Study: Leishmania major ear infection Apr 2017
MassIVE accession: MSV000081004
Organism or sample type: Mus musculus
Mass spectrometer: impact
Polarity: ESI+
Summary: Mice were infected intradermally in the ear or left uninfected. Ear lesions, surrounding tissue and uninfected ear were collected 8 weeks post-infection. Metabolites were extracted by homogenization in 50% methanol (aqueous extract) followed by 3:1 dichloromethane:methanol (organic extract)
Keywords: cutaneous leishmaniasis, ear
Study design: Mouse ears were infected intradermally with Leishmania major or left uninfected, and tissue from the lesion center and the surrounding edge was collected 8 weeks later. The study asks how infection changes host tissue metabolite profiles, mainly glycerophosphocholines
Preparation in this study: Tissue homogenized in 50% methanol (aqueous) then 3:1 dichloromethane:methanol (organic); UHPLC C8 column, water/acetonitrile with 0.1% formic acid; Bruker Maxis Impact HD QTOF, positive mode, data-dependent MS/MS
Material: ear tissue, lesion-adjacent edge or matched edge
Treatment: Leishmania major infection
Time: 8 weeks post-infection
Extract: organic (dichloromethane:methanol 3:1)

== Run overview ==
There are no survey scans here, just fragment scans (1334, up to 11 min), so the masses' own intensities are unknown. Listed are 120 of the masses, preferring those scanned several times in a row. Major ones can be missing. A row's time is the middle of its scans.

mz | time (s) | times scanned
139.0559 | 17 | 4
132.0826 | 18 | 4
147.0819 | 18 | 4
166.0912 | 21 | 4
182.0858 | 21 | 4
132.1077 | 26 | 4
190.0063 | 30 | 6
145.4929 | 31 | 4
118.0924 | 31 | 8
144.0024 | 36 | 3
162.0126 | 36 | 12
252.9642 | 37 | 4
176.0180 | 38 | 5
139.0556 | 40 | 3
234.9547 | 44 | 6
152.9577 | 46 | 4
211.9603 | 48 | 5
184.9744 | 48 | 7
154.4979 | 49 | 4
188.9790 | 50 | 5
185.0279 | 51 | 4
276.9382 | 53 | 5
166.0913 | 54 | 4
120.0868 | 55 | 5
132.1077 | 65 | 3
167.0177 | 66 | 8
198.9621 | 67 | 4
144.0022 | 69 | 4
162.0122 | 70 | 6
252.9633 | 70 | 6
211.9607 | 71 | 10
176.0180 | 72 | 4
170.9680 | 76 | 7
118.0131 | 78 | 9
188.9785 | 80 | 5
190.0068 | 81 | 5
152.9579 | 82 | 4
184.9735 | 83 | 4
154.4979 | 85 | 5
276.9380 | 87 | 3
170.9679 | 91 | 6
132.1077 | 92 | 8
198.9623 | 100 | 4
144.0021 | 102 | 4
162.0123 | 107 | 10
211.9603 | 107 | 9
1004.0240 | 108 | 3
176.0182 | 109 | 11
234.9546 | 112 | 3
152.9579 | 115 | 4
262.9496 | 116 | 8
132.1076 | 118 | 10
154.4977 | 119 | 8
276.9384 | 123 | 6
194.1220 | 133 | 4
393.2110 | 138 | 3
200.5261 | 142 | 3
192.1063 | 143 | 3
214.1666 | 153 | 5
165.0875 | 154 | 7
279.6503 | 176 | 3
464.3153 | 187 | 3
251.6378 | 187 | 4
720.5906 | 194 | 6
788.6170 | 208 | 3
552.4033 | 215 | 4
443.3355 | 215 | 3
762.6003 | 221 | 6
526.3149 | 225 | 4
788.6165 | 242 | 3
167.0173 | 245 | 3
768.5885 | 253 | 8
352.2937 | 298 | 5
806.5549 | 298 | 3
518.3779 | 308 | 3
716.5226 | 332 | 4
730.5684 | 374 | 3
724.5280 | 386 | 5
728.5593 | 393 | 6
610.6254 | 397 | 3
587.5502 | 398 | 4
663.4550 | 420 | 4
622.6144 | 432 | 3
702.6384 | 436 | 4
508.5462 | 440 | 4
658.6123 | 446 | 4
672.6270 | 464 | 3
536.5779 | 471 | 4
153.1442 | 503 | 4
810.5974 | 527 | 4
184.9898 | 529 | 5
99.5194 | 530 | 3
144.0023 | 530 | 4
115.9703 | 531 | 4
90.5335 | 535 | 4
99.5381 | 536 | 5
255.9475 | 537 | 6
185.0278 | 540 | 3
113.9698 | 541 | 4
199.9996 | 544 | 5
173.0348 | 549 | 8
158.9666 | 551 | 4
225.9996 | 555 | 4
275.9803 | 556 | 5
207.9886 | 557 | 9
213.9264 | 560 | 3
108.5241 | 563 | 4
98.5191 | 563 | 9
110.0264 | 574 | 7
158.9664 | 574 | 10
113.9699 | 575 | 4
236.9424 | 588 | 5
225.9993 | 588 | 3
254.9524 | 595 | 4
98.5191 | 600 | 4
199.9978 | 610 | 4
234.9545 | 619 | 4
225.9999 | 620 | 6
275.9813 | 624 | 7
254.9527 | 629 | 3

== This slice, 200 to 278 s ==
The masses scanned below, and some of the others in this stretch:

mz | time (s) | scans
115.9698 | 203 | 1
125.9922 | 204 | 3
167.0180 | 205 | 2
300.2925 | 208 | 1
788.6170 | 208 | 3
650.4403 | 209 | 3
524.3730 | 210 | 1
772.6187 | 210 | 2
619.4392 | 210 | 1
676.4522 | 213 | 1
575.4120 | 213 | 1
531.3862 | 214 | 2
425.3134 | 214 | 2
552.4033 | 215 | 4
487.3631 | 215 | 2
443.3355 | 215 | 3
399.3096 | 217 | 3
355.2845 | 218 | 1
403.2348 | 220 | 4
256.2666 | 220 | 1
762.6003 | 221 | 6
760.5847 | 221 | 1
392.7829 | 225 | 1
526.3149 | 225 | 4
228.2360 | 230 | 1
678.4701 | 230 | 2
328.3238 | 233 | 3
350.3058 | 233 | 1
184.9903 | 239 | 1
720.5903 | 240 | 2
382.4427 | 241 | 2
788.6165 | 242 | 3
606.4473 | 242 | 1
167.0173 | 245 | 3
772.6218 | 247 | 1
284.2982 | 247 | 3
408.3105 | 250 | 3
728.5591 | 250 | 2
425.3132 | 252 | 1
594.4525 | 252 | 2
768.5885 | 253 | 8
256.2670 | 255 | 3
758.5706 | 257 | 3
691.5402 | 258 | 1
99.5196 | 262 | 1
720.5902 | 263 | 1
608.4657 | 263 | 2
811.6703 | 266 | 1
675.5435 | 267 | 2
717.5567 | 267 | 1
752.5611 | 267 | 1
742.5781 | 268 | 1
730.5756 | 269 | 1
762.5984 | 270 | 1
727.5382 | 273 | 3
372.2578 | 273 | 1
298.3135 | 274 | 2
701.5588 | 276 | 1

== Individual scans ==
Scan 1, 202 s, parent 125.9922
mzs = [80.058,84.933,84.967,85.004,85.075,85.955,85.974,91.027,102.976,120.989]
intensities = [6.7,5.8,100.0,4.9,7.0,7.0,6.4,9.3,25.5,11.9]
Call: Likely inorganic or metal-containing ion.

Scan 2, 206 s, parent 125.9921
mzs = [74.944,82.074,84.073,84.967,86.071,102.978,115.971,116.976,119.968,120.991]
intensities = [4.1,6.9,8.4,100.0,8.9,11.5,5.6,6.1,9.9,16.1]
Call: Likely inorganic or metal-containing ion.

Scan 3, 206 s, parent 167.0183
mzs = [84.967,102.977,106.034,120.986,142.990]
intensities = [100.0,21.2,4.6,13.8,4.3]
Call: Likely inorganic or metal-containing ion.

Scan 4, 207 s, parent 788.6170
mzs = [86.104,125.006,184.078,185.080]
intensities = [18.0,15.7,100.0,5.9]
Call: Probably PC 36:1, C44H86NO8P, as [M+H]+. This scan alone may not settle the call.
Peak formulas, by exact mass: m/z 184.078 C12H10NO+

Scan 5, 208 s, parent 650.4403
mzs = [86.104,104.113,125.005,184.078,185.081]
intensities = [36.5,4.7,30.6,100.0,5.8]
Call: Ion formula probably C33H65NO9P+. Likely class: Glycerophospholipids. This scan alone may not settle the call.
Peak formulas, by exact mass: m/z 184.078 C12H10NO+

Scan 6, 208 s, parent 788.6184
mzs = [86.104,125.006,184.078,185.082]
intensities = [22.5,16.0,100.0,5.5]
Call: Probably PC 36:1, C44H86NO8P, as [M+H]+. This scan alone may not settle the call.
Peak formulas, by exact mass: m/z 184.078 C12H10NO+

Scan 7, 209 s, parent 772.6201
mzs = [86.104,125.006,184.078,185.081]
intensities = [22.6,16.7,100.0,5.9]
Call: C44H87NO7P+; most likely C44H86NO7P as [M+H]+. No structure assigned. This scan alone may not settle the call.
Peak formulas, by exact mass: m/z 184.078 C12H10NO+

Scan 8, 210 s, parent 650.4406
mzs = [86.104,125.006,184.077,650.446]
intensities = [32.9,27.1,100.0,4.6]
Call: A weak lead: PC 25:1;O, C33H64NO9P, [M+H]+.
Peak formulas, by exact mass: m/z 184.077 C12H10NO+; m/z 650.446 C33H65NO9P+ (precursor)

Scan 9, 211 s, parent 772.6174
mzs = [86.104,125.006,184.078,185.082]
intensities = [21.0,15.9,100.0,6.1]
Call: C44H87NO7P+; most likely C44H86NO7P as [M+H]+. No structure assigned.
Peak formulas, by exact mass: m/z 184.078 C12H10NO+

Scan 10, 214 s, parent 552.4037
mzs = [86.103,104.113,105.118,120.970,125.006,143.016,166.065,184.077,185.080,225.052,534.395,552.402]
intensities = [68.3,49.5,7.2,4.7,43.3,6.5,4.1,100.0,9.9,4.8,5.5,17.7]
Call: Probably PC O-20:0, C28H58NO7P, as [M+H]+. Much of the strong signal is not assigned to this ion.

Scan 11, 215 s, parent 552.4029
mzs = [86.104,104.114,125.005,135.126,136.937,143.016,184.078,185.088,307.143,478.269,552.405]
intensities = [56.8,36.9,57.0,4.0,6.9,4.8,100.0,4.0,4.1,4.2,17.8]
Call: C28H59NO7P+; most likely C28H58NO7P as [M+H]+. No structure assigned. Much of the strong signal is not assigned to this ion.

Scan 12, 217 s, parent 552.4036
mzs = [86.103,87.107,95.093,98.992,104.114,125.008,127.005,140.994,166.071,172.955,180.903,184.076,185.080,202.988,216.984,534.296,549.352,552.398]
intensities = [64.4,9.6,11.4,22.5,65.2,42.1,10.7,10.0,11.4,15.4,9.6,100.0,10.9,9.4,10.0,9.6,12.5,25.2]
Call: Ion formula C28H59NO7P+; adduct and structure open.

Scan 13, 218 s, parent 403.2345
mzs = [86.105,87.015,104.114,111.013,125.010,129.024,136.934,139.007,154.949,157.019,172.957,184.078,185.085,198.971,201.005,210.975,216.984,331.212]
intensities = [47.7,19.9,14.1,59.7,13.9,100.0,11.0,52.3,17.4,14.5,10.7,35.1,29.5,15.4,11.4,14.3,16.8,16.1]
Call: Ion formula probably C20H35O8+. Much of the strong signal is not assigned to this ion.

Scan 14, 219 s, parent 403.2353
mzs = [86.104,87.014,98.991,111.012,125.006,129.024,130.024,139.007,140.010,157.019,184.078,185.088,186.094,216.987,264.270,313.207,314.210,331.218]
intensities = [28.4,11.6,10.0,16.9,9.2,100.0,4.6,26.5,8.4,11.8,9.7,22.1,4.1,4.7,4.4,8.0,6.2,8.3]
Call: Ion formula probably C20H35O8+. Much of the strong signal is not assigned to this ion.

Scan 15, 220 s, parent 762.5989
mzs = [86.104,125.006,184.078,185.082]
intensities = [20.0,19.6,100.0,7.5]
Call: C42H85NO8P+; most likely C42H84NO8P as [M+H]+. No structure assigned.
Peak formulas, by exact mass: m/z 184.078 C12H10NO+

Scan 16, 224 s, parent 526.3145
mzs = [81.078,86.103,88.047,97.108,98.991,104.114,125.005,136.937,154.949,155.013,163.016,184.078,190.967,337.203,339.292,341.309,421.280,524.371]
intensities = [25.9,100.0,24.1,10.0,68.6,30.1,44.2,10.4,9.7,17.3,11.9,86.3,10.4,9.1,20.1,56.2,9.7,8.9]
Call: Ion formula probably C24H49NO9P+. Much of the strong signal is not assigned to this ion.

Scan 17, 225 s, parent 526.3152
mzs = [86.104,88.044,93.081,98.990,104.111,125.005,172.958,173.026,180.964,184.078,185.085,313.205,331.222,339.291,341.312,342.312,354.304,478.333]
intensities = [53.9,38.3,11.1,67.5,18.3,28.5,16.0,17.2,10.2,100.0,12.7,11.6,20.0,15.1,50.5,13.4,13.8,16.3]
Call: A weak lead: PC 16:0;O, C24H48NO9P, [M+H]+.

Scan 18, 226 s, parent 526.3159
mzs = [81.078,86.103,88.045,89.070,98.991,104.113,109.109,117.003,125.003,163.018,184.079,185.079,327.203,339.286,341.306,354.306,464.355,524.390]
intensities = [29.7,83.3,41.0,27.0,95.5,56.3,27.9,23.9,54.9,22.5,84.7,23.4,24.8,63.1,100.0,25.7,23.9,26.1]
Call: Ion formula probably C24H49NO9P+. This scan alone may not settle the call.

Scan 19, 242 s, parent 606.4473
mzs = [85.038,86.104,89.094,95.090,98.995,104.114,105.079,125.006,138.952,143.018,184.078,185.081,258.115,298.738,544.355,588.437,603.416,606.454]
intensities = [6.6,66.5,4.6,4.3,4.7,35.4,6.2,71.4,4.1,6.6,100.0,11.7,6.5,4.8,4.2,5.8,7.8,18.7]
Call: Ion formula C32H65NO7P+; adduct and structure open. This scan alone may not settle the call. Much of the strong signal is not assigned to this ion.

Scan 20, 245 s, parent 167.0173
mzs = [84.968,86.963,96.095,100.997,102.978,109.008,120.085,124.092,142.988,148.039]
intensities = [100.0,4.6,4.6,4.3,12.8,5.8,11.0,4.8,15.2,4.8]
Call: Likely inorganic or metal-containing ion. This scan alone may not settle the call.

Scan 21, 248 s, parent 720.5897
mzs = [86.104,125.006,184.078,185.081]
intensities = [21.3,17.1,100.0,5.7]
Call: [M+H]+ of PC O-32:0, C40H82NO7P.
Peak formulas, by exact mass: m/z 184.078 C12H10NO+

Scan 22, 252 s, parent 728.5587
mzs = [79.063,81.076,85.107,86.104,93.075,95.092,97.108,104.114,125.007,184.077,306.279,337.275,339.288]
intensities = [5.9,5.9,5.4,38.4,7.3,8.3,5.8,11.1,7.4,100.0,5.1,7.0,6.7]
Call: Ion formula probably C41H79NO7P+.
Peak formulas, by exact mass: m/z 184.077 C12H10NO+; m/z 306.279 C20H36NO+; m/z 337.275 C21H37O3+; m/z 339.288 C21H39O3+

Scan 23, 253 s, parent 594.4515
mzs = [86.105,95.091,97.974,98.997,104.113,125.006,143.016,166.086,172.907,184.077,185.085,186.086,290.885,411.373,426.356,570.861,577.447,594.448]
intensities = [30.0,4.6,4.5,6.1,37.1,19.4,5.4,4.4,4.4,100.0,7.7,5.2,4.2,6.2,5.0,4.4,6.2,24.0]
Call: C31H65NO7P+; most likely C31H64NO7P as [M+H]+. No structure assigned. Likely class: Glycerophospholipids. This scan alone may not settle the call.
Peak formulas, by exact mass: m/z 166.086 C9H12NO2+; m/z 184.077 C12H10NO+; m/z 426.356 C25H48NO4+; m/z 594.448 C31H65NO7P+ (precursor)

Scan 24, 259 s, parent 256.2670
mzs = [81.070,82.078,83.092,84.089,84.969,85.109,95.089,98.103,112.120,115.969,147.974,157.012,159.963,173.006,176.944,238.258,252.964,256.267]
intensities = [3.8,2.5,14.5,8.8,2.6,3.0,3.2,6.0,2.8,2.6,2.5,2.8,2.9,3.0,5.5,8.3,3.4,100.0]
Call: Mass differences fit H2O to 238.258.

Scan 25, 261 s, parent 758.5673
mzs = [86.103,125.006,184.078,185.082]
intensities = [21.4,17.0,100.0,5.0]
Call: A weak lead: PC 34:2, C42H80NO8P, [M+H]+.
Peak formulas, by exact mass: m/z 184.078 C12H10NO+

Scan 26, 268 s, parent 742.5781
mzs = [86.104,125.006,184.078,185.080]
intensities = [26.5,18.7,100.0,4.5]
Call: Ion formula C40H82NNaO7P+; adduct and structure open. Likely class: Glycerophospholipids. Another ion of the same compound would help confirm this.
Peak formulas, by exact mass: m/z 184.078 C12H10NO+

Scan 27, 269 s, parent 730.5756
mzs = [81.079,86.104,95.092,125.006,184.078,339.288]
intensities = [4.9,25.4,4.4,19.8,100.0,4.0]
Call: Ion formula probably C41H81NO7P+.
Peak formulas, by exact mass: m/z 184.078 C12H10NO+

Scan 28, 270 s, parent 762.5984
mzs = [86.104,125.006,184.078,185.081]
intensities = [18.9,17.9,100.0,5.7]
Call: C42H85NO8P+; most likely C42H84NO8P as [M+H]+. No structure assigned.
Peak formulas, by exact mass: m/z 184.078 C12H10NO+

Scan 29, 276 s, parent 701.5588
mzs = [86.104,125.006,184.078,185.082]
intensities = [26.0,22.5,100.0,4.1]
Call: C39H78N2O6P+; most likely C39H77N2O6P as [M+H]+. No structure assigned. Likely class: Sphingolipids.
Peak formulas, by exact mass: m/z 184.078 C12H10NO+

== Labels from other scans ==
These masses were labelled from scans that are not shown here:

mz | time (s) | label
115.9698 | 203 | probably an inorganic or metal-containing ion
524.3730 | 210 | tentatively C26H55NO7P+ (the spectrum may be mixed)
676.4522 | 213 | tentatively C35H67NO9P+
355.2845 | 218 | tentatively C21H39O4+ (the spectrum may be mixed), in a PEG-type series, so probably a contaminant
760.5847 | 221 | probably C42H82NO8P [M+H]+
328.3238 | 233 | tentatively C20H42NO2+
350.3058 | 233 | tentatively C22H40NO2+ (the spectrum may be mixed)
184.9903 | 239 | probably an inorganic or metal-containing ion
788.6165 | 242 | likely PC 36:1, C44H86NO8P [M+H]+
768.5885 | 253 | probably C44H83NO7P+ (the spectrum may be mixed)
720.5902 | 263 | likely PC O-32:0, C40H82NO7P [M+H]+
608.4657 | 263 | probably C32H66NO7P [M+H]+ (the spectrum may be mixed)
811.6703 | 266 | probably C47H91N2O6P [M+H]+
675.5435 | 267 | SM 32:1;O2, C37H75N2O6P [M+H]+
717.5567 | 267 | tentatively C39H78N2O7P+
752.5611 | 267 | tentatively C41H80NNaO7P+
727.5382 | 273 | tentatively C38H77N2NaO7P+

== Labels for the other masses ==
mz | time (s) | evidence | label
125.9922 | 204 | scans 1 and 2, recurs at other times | probably an inorganic or metal-containing ion (perhaps background, or a peak's tail)
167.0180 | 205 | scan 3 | probably an inorganic or metal-containing ion
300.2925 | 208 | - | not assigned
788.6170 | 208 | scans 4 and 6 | likely PC 36:1, C44H86NO8P [M+H]+
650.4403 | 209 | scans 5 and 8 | tentatively PC 25:1;O, C33H64NO9P [M+H]+
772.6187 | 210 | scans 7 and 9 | probably C44H86NO7P [M+H]+
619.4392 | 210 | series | probably an ethoxylated polymer, one of a series with steps of C2H4O
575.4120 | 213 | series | probably an ethoxylated polymer, one of a series with steps of C2H4O
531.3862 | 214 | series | probably an ethoxylated polymer, one of a series with steps of C2H4O
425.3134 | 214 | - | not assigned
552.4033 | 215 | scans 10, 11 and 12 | likely PC O-20:0, C28H58NO7P [M+H]+ (the spectrum may be mixed)
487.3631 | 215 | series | probably an ethoxylated polymer, one of a series with steps of C2H4O
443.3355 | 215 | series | probably an ethoxylated polymer, one of a series with steps of C2H4O
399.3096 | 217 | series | probably an ethoxylated polymer, one of a series with steps of C2H4O
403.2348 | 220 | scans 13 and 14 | tentatively C20H35O8+ (the spectrum may be mixed)
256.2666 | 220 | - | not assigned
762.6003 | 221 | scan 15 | probably C42H84NO8P [M+H]+
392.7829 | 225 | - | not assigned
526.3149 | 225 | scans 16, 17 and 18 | tentatively PC 16:0;O, C24H48NO9P [M+H]+
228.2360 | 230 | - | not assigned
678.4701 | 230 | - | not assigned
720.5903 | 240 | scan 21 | PC O-32:0, C40H82NO7P [M+H]+
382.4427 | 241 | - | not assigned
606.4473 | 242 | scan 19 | probably C32H65NO7P+ (the spectrum may be mixed)
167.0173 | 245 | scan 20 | probably an inorganic or metal-containing ion
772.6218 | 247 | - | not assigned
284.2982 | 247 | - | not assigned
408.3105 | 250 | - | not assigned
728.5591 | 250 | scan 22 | tentatively C41H79NO7P+
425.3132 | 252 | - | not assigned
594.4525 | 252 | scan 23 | probably C31H64NO7P [M+H]+
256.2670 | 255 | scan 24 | not assigned
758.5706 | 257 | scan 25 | tentatively PC 34:2, C42H80NO8P [M+H]+
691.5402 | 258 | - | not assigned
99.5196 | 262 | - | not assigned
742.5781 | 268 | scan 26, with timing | probably [M+Na]+ of the molecule that gives 720.5902 (likely PC O-32:0)
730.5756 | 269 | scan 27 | tentatively C41H81NO7P+
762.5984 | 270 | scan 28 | probably C42H84NO8P [M+H]+
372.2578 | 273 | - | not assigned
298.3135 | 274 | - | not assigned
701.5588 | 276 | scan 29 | probably C39H77N2O6P [M+H]+

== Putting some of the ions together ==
- At 263 s, 2 masses probably come from one molecule, likely PC O-32:0 (C40H82NO7P): 720.5902 [M+H]+ and 742.5781 [M+Na]+.